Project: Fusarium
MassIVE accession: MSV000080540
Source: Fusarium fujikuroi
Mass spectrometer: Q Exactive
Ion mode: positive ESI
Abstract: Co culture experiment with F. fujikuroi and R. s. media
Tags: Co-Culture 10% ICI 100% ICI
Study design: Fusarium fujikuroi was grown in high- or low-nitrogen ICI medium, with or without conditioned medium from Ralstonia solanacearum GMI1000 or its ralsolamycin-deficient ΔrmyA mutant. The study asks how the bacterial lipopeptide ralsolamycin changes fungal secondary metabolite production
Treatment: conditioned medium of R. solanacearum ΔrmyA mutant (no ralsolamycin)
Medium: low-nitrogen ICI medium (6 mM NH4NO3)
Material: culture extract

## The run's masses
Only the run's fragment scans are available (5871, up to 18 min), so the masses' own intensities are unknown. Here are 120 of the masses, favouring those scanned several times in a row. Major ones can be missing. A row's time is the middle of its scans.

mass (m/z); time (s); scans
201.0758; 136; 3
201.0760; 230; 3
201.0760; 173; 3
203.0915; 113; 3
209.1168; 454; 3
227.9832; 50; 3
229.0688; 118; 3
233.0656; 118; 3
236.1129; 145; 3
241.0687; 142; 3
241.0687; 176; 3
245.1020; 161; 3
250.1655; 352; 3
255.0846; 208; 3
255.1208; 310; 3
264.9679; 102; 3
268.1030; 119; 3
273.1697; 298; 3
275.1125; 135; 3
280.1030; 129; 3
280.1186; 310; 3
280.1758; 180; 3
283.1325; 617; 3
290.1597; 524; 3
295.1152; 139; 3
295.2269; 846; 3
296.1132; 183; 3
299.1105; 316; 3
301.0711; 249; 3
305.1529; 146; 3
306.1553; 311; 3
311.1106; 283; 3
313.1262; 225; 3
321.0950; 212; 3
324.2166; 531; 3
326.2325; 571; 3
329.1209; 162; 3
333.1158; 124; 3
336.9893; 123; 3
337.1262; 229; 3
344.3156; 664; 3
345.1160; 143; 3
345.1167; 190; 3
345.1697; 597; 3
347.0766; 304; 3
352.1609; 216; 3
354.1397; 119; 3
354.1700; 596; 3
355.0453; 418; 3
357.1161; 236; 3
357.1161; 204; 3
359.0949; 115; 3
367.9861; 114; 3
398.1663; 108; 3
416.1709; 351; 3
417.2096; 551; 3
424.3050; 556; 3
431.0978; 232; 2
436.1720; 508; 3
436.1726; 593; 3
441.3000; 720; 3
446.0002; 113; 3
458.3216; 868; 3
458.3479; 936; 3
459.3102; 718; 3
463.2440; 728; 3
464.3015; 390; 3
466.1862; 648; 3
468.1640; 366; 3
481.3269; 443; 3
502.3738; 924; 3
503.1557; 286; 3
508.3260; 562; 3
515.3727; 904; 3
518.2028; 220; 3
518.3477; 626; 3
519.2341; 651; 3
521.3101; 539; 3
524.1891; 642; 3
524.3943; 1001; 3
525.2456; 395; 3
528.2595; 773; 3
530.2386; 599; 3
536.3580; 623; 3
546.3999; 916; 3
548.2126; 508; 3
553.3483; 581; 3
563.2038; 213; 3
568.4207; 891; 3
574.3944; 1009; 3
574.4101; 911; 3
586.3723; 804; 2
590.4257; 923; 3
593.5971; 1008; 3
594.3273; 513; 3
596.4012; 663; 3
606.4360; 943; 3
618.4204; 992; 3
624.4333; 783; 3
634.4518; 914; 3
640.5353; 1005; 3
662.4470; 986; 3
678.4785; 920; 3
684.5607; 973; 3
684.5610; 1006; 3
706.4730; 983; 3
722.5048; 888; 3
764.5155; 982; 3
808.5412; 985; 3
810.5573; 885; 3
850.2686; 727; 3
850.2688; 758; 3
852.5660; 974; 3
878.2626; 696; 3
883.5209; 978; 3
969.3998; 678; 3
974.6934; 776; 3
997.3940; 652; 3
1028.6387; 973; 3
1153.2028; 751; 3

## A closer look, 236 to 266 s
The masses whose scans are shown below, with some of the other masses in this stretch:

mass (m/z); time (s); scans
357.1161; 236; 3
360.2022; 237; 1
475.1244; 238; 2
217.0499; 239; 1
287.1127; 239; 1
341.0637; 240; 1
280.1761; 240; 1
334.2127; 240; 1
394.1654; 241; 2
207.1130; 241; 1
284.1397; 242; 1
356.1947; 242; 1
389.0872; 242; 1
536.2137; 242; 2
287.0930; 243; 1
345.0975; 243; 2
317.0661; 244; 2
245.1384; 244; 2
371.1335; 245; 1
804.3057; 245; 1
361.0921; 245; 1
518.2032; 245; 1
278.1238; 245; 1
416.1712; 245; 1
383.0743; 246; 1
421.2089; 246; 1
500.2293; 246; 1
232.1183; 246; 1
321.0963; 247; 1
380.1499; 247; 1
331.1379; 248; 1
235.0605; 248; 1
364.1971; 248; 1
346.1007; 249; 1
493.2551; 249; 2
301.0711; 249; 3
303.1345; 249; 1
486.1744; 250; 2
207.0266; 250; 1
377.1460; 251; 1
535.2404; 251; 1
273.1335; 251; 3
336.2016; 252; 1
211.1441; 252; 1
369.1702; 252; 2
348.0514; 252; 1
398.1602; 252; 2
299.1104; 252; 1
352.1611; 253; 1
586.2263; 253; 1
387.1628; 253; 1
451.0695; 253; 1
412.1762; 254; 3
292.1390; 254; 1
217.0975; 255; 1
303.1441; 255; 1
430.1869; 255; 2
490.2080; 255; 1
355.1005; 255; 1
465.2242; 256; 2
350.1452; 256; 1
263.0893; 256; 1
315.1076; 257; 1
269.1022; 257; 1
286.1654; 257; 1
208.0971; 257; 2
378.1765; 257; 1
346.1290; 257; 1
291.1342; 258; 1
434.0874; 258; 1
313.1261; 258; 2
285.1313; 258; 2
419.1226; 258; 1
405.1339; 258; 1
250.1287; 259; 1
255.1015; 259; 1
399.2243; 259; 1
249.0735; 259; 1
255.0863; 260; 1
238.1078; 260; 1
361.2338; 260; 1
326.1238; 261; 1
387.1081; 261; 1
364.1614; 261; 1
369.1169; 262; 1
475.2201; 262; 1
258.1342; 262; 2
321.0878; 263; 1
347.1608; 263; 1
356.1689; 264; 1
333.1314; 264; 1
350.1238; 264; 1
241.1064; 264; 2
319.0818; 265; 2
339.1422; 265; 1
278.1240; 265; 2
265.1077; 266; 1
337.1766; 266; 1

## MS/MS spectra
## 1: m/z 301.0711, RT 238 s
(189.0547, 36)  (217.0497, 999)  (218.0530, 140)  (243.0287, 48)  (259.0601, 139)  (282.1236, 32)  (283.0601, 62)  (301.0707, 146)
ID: Best ion formula, uncertain: C16H13O6+. (p = 0.79).
Peak assignments:
217.0497 C12H9O4+ loss of C4H4O2
243.0287 C13H7O5+ loss of C3H6O
259.0601 C14H11O5+ loss of C2H2O
283.0601 C16H11O5+ loss of H2O
301.0707 precursor

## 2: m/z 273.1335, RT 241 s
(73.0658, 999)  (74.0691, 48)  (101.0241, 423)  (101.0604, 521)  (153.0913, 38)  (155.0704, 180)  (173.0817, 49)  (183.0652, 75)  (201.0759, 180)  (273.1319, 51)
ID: Level 4: C13H21O6+.
Peak assignments:
73.0658 C4H9O+
101.0241 C4H5O3+
101.0604 C5H9O2+
155.0704 C8H11O3+
173.0817 C8H13O4+
183.0652 C9H11O4+ loss of C4H10O2
201.0759 C9H13O5+ loss of C4H8O
273.1319 precursor

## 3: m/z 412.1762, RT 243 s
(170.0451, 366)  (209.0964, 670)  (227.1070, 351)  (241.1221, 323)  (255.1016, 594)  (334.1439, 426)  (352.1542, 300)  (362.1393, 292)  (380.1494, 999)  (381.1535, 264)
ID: Reads as metal adduct ion. (p = 0.51)

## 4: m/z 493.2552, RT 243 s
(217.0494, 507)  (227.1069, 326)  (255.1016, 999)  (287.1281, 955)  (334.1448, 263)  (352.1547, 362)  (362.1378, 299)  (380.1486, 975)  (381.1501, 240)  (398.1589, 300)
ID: No confident formula. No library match.

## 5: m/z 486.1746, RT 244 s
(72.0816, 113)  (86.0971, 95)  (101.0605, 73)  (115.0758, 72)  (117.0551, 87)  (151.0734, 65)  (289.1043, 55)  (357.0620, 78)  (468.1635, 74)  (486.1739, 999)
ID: Low-mass fragments fit 117.0551 C5H9O3+, 115.0758 C6H11O2+, 101.0605 C5H9O2+, 86.0971 C5H12N+, 72.0816 C4H10N+. No confident formula. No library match.

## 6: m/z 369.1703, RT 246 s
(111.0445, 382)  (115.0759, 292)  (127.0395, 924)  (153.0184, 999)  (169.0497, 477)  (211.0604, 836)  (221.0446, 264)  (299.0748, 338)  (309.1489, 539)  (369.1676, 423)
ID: Low-mass fragments fit 127.0395 C6H7O3+, 115.0759 C6H11O2+, 111.0445 C6H7O2+. No confident formula. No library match.

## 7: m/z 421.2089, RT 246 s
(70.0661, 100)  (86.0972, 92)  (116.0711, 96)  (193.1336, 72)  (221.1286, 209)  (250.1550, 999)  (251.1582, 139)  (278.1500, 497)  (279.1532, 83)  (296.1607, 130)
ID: Low-mass fragments fit 116.0711 C5H10NO2+, 86.0972 C5H12N+, 70.0661 C4H8N+. No confident formula. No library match.

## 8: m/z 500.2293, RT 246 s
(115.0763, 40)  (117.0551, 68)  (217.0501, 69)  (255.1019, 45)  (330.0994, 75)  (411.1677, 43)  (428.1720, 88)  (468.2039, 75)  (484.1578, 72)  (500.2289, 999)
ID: Precursor loses CH4O to 468.2039. Low-mass fragments fit 117.0551 C5H9O3+, 115.0763 C6H11O2+. Tentative formulas, best first: C27H34NO8+, score 0.22. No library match.

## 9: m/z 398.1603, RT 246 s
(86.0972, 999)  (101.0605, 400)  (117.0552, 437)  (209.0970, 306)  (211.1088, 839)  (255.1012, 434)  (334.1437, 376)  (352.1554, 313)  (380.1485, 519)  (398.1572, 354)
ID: Best ion formula, uncertain: C22H24NO6+. Another ion of the same compound would help confirm this. (p = 0.74).
Peak assignments:
86.0972 C5H12N+
101.0605 C5H9O2+
117.0552 C5H9O3+
209.0970 C15H13O+
334.1437 C21H20NO3+ loss of CH2O2 + H2O
352.1554 C21H22NO4+ loss of CH2O2
398.1572 precursor

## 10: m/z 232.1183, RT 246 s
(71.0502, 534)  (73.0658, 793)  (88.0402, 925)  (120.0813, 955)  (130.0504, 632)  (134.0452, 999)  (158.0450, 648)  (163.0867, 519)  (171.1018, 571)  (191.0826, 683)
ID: Ion C10H18NO5+, likely [M+H]+ of C10H17NO5; structure open. (p = 0.99). Class: Carboxylic acids and derivatives.
Peak assignments:
71.0502 C4H7O+
73.0658 C4H9O+
88.0402 C3H6NO2+
120.0813 C8H10N+
130.0504 C5H8NO3+
134.0452 C4H8NO4+ loss of C6H10O
158.0450 C6H8NO4+ loss of C4H10O
171.1018 C9H15O3+ loss of CH3NO2

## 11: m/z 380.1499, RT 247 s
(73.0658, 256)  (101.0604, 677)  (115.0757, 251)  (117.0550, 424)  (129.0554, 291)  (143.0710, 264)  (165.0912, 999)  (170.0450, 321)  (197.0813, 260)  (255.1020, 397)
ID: Best ion formula, uncertain: C22H22NO5+. (p = 0.51).
Peak assignments:
73.0658 C4H9O+
101.0604 C5H9O2+
115.0757 C6H11O2+
117.0550 C5H9O3+
129.0554 C6H9O3+
143.0710 C7H11O3+
165.0912 C10H13O2+
170.0450 C7H8NO4+
197.0813 C10H13O4+
255.1020 C16H15O3+

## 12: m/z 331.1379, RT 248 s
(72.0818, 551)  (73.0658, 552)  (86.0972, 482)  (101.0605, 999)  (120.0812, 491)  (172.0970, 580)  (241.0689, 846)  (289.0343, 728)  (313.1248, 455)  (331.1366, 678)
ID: Low-mass fragments fit 120.0812 C8H10N+, 101.0605 C5H9O2+, 86.0972 C5H12N+, 73.0658 C4H9O+. No confident formula. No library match.

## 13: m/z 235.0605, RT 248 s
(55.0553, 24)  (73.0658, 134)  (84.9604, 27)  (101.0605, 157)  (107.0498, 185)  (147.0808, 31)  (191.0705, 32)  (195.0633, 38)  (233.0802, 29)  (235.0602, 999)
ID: Best ion formula, uncertain: C12H11O5+. The call may need more than this one scan.

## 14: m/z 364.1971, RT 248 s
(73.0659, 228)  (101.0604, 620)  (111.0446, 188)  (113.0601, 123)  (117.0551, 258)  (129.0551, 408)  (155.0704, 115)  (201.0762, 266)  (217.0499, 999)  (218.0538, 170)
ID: Low-mass fragments fit 129.0551 C6H9O3+, 117.0551 C5H9O3+, 113.0601 C6H9O2+, 111.0446 C6H7O2+, 101.0604 C5H9O2+. No confident formula. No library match.

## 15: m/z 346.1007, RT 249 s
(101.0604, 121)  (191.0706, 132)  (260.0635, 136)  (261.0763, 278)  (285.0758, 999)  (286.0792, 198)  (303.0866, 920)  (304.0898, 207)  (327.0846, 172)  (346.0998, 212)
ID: Tentative formulas, best first: C17H17FN3O2S+, score 0.68. If right, neutral C17H16FN3O2S, [M+H]+. Under C17H17FN3O2S+: assigned product ions: 261.0763 C15H14FOS+, 101.0604 C5H9O2+. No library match.

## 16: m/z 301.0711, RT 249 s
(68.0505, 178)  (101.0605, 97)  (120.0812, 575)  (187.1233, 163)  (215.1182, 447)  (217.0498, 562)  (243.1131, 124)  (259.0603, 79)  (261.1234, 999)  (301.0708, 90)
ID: Low-mass fragments fit 120.0812 C8H10N+, 101.0605 C5H9O2+, 68.0505 C4H6N+. No confident formula. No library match.

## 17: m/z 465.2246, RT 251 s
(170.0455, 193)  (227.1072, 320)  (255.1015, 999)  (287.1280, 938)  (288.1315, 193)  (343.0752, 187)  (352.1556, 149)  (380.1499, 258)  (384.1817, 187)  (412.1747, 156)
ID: Best ion formula, uncertain: C23H33N2O8+. (p = 0.61).
Peak assignments:
170.0455 C7H8NO4+
227.1072 C15H15O2+
255.1015 C16H15O3+
287.1280 C17H19O4+
352.1556 C21H22NO4+
380.1499 C22H22NO5+
384.1817 C22H26NO5+

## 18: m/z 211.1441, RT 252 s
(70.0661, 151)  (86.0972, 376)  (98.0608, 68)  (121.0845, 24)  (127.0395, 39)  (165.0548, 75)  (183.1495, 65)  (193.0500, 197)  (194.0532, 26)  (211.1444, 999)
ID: Ion formula C11H19N2O2+; adduct and structure open. (p = 1.00). Class: Carboxylic acids and derivatives.
Peak assignments:
70.0661 C4H8N+
86.0972 C5H12N+
98.0608 C5H8NO+
183.1495 C10H19N2O+ loss of CO
211.1444 precursor
Chance of each structure for C11H18N2O2 [M+H]+:
25% Cyclo(proline-leucine), CC(C)CC1NC(=O)C2CCCN2C1=O
75% none of these

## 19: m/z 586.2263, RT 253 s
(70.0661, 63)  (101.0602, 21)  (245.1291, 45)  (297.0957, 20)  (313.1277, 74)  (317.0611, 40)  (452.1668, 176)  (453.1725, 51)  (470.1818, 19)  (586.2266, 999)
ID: Low-mass fragments fit 101.0602 C5H9O2+, 70.0661 C4H8N+. No confident formula. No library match.

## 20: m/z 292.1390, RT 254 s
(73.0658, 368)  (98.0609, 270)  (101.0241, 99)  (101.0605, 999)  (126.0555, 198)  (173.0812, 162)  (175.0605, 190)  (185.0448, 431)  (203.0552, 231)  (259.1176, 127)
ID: Best ion formula, uncertain: C12H22NO7+. (p = 0.79).
Peak assignments:
73.0658 C4H9O+
101.0241 C4H5O3+
101.0605 C5H9O2+
173.0812 C8H13O4+
175.0605 C7H11O5+
203.0552 C8H11O6+ loss of C4H11NO

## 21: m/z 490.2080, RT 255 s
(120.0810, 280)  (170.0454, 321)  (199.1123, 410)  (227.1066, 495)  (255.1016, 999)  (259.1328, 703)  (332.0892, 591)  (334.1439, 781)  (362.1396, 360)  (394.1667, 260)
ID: Low-mass fragments fit 120.0810 C8H10N+. Tentative formulas, best first: C25H32NO9+, score 0.47. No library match.

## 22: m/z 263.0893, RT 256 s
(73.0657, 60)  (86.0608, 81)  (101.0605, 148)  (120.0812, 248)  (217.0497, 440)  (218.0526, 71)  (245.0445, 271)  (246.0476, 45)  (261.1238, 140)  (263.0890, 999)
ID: Low-mass fragments fit 120.0812 C8H10N+, 101.0605 C5H9O2+, 86.0608 C4H8NO+, 73.0657 C4H9O+. No confident formula. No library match.

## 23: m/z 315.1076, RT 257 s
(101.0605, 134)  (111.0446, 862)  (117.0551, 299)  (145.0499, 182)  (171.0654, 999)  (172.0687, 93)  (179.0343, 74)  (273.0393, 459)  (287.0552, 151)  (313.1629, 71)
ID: Best ion formula, uncertain: C14H19O8+. (p = 0.59).
Peak assignments:
101.0605 C5H9O2+
111.0446 C6H7O2+
117.0551 C5H9O3+
145.0499 C6H9O4+
171.0654 C8H11O4+
179.0343 C9H7O4+

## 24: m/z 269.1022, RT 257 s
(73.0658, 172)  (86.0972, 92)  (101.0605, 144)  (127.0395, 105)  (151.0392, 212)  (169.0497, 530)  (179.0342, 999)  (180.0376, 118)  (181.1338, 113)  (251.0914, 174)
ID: Ion C13H17O6+, likely [M+H]+ of C13H16O6; structure open. (p = 0.77).
Peak assignments:
73.0658 C4H9O+
101.0605 C5H9O2+
127.0395 C6H7O3+
151.0392 C8H7O3+
169.0497 C8H9O4+
179.0342 C9H7O4+ loss of C4H10O2
251.0914 C13H15O5+ loss of H2O

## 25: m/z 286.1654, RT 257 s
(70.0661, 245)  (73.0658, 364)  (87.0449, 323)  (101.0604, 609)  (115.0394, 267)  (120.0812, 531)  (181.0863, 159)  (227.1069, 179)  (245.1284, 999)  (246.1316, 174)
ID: Low-mass fragments fit 120.0812 C8H10N+, 115.0394 C5H7O3+, 101.0604 C5H9O2+, 87.0449 C4H7O2+, 73.0658 C4H9O+, 70.0661 C4H8N+. No confident formula. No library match.

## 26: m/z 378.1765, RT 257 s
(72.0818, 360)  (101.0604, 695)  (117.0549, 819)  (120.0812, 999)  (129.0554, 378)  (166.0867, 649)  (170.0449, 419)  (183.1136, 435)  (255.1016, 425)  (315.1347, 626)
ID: Low-mass fragments fit 129.0554 C6H9O3+, 120.0812 C8H10N+, 117.0549 C5H9O3+, 101.0604 C5H9O2+. No confident formula. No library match.

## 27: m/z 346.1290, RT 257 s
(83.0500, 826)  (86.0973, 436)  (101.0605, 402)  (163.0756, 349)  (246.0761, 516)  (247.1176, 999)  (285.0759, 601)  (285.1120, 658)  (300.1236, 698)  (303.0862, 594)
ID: Best ion formula, uncertain: C18H20NO6+. (p = 0.84).
Peak assignments:
83.0500 C5H7O+
86.0973 C5H12N+
101.0605 C5H9O2+
163.0756 C10H11O2+
246.0761 C13H12NO4+
285.0759 C16H13O5+ loss of C2H7NO
285.1120 C17H17O4+ loss of CH3NO2
300.1236 C17H18NO4+ loss of CH2O2
303.0862 C16H15O6+ loss of C2H5N

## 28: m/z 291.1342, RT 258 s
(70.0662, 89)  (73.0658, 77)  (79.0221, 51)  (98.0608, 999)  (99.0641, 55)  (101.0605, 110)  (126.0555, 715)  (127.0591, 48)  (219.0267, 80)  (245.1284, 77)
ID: Ion C15H19N2O4+, likely [M+H]+ of C15H18N2O4; structure open. (p = 0.94). Class: Carboxylic acids and derivatives.
Peak assignments:
70.0662 C4H8N+
73.0658 C4H9O+
98.0608 C5H8NO+
101.0605 C5H9O2+
126.0555 C6H8NO2+
245.1284 C14H17N2O2+ loss of CH2O2
Chance of each structure for C15H18N2O4 [M+H]+:
13% O=CN1CCCC1C(=O)NC(Cc1ccccc1)C(=O)O (in silico)
5% O=C(CN1CCCC1=O)NC(Cc1ccccc1)C(=O)O
82% none of these

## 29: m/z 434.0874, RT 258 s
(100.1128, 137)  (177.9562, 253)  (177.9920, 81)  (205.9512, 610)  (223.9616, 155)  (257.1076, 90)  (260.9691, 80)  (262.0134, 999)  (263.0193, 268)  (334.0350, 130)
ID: Low-mass fragments fit 100.1128 C6H14N+. Tentative formulas, best first: C15H20N3O10S+, score 0.14. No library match.

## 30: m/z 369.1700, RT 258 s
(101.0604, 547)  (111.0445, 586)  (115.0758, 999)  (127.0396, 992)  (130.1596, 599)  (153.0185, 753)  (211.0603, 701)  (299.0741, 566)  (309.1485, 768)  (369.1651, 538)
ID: Low-mass fragments fit 130.1596 C8H20N+, 127.0396 C6H7O3+, 115.0758 C6H11O2+, 111.0445 C6H7O2+, 101.0604 C5H9O2+. No confident formula. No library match.

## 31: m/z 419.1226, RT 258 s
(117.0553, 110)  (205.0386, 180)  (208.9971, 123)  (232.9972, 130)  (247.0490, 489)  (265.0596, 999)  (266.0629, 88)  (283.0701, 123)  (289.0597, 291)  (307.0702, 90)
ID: Low-mass fragments fit 117.0553 C5H9O3+. No confident formula. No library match.

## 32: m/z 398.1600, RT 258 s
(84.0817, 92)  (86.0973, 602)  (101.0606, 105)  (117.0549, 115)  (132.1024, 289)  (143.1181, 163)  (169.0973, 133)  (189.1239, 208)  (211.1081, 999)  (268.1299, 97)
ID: Low-mass fragments fit 132.1024 C6H14NO2+, 117.0549 C5H9O3+, 101.0606 C5H9O2+, 86.0973 C5H12N+, 84.0817 C5H10N+. No confident formula. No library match.

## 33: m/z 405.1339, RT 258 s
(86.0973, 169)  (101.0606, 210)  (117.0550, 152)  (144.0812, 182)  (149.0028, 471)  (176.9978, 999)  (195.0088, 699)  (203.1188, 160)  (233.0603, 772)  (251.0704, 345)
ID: Low-mass fragments fit 144.0812 C10H10N+, 117.0550 C5H9O3+, 101.0606 C5H9O2+, 86.0973 C5H12N+. No confident formula. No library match.

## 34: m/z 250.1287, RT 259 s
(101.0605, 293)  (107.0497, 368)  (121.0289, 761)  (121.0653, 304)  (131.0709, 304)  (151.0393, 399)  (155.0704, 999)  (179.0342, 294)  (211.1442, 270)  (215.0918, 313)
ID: Best ion formula, uncertain: C10H20NO6+. (p = 0.58).
Peak assignments:
101.0605 C5H9O2+
107.0497 C7H7O+
121.0289 C7H5O2+
121.0653 C8H9O+
131.0709 C6H11O3+
151.0393 C8H7O3+
155.0704 C8H11O3+
215.0918 C10H15O5+ loss of H2O + NH3

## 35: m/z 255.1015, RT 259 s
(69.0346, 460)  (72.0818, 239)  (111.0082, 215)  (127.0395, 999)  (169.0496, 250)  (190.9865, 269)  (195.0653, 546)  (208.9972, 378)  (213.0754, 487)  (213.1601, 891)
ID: Low-mass fragments fit 127.0395 C6H7O3+, 111.0082 C5H3O3+. No confident formula. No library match.

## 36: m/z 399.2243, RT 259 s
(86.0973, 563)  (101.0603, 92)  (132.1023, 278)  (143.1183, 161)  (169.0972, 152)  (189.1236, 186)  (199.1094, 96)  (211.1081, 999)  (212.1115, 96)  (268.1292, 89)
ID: Best ion formula, uncertain: C18H31N4O6+. The call may need more than this one scan. (p = 0.65).
Peak assignments:
86.0973 C5H12N+
101.0603 C5H9O2+
132.1023 C6H14NO2+
143.1183 C7H15N2O+
169.0972 C8H13N2O2+
189.1236 C8H17N2O3+
199.1094 C9H15N2O3+
211.1081 C10H15N2O3+
268.1292 C12H18N3O4+

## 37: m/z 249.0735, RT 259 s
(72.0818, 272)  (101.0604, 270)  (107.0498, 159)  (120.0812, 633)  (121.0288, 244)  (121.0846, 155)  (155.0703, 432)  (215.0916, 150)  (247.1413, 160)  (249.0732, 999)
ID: Low-mass fragments fit 107.0498 C7H7O+, 101.0604 C5H9O2+. No confident formula. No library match.

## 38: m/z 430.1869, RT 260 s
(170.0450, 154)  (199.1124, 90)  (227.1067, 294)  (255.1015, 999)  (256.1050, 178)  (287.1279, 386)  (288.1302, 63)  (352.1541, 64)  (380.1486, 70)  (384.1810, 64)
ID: Ion C23H28NO7+, likely [M+H]+ of C23H27NO7; structure open. (p = 0.82).
Peak assignments:
170.0450 C7H8NO4+
199.1124 C14H15O+
227.1067 C15H15O2+
255.1015 C16H15O3+
287.1279 C17H19O4+
352.1541 C21H22NO4+ loss of C2H6O3
384.1810 C22H26NO5+ loss of CH2O2

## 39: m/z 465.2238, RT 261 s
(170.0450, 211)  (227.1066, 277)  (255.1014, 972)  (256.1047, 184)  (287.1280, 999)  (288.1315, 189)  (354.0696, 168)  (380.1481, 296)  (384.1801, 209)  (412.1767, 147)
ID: Best ion formula, uncertain: C23H33N2O8+. (p = 0.61).
Peak assignments:
170.0450 C7H8NO4+
227.1066 C15H15O2+
255.1014 C16H15O3+
287.1280 C17H19O4+
380.1481 C19H24O8+•
384.1801 C19H28O8+•
412.1767 C23H26NO6+ loss of 2 H2O + NH3

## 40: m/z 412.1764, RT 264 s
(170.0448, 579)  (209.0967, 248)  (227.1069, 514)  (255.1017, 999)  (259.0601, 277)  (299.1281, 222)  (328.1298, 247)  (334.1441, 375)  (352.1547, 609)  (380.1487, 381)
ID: Best ion formula, uncertain: C23H26NO6+. Another ion of the same compound would help confirm this. (p = 0.59).
Peak assignments:
170.0448 C7H8NO4+
209.0967 C15H13O+
227.1069 C15H15O2+
255.1017 C16H15O3+
259.0601 C14H11O5+
299.1281 C18H19O4+
334.1441 C21H20NO3+ loss of C2H6O3
352.1547 C21H22NO4+ loss of C2H4O2

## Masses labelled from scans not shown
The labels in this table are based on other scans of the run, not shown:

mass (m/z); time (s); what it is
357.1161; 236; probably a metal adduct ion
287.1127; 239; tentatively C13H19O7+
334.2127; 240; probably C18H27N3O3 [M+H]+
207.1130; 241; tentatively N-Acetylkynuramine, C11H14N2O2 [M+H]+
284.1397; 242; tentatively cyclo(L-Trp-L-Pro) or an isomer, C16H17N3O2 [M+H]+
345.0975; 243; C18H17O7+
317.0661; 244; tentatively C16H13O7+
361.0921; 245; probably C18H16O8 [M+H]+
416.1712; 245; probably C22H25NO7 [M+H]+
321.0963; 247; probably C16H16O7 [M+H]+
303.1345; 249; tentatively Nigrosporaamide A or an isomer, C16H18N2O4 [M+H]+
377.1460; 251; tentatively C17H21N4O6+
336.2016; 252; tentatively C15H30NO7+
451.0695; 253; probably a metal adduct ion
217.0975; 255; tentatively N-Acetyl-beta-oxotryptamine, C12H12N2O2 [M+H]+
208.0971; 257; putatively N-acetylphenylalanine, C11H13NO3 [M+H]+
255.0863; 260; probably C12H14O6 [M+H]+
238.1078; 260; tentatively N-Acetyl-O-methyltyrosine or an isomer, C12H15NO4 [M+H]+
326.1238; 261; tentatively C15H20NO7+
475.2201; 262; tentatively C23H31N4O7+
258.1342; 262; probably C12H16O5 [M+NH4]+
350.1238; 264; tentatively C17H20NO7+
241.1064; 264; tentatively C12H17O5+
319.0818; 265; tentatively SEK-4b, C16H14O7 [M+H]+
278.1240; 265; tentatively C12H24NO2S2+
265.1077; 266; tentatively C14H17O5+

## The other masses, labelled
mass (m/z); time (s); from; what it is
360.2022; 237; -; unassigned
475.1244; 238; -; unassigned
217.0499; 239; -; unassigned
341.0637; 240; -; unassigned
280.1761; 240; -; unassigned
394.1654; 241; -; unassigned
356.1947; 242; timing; probably [M+Na]+ of the molecule that gives 334.2127 (C18H27N3O3)
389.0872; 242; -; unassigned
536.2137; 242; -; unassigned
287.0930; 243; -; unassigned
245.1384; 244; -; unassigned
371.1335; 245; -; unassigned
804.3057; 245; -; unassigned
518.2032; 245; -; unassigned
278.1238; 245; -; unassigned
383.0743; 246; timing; probably [M+Na]+ of the molecule that gives 361.0921 (C18H16O8)
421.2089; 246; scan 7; unassigned
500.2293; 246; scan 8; unassigned
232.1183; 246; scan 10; probably C10H17NO5 [M+H]+
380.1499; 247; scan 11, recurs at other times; tentatively C22H22NO5+ (perhaps background, or a peak's tail)
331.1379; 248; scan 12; unassigned
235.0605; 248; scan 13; tentatively C12H11O5+
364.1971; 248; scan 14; unassigned
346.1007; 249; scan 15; unassigned
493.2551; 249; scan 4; unassigned
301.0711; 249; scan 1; tentatively C16H13O6+
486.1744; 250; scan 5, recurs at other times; unassigned (perhaps background, or a peak's tail)
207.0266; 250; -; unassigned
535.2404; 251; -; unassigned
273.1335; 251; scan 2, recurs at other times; C13H21O6+ (perhaps background, or a peak's tail)
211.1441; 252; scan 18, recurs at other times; C11H19N2O2+ (perhaps background, or a peak's tail)
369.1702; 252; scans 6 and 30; unassigned
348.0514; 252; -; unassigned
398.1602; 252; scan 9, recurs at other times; tentatively C22H24NO6+ (perhaps background, or a peak's tail)
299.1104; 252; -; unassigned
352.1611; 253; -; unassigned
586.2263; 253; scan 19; unassigned
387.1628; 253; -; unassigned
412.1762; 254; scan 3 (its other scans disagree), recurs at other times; probably a metal adduct ion (perhaps background, or a peak's tail)
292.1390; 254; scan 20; tentatively C12H22NO7+
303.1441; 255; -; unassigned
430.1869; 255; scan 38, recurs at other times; probably C23H27NO7 [M+H]+ (perhaps background, or a peak's tail)
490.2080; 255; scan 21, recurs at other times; unassigned (perhaps background, or a peak's tail)
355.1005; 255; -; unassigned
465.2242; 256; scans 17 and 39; tentatively C23H33N2O8+
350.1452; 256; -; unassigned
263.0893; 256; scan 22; unassigned
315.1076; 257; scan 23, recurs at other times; tentatively C14H19O8+ (perhaps background, or a peak's tail)
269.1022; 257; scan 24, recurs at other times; probably C13H16O6 [M+H]+ (perhaps background, or a peak's tail)
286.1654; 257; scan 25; unassigned
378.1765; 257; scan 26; unassigned
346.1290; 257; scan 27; tentatively C18H20NO6+
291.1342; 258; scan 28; probably C15H18N2O4 [M+H]+
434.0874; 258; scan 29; unassigned
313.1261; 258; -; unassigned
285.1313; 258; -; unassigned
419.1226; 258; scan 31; unassigned
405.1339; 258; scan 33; unassigned
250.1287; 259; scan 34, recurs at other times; tentatively C10H20NO6+ (perhaps background, or a peak's tail)
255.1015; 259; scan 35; unassigned
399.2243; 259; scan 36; tentatively C18H31N4O6+
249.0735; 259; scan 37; unassigned
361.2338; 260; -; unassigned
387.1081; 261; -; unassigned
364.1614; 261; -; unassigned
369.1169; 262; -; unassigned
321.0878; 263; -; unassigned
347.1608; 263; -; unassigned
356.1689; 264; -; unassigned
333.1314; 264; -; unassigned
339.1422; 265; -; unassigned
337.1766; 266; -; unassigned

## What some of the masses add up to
- At 240 s, 2 masses probably come from one molecule, C18H27N3O3: 334.2127 [M+H]+ and 356.1947 [M+Na]+.
- At 245 s, 2 masses probably come from one molecule, C18H16O8: 361.0921 [M+H]+ and 383.0743 [M+Na]+.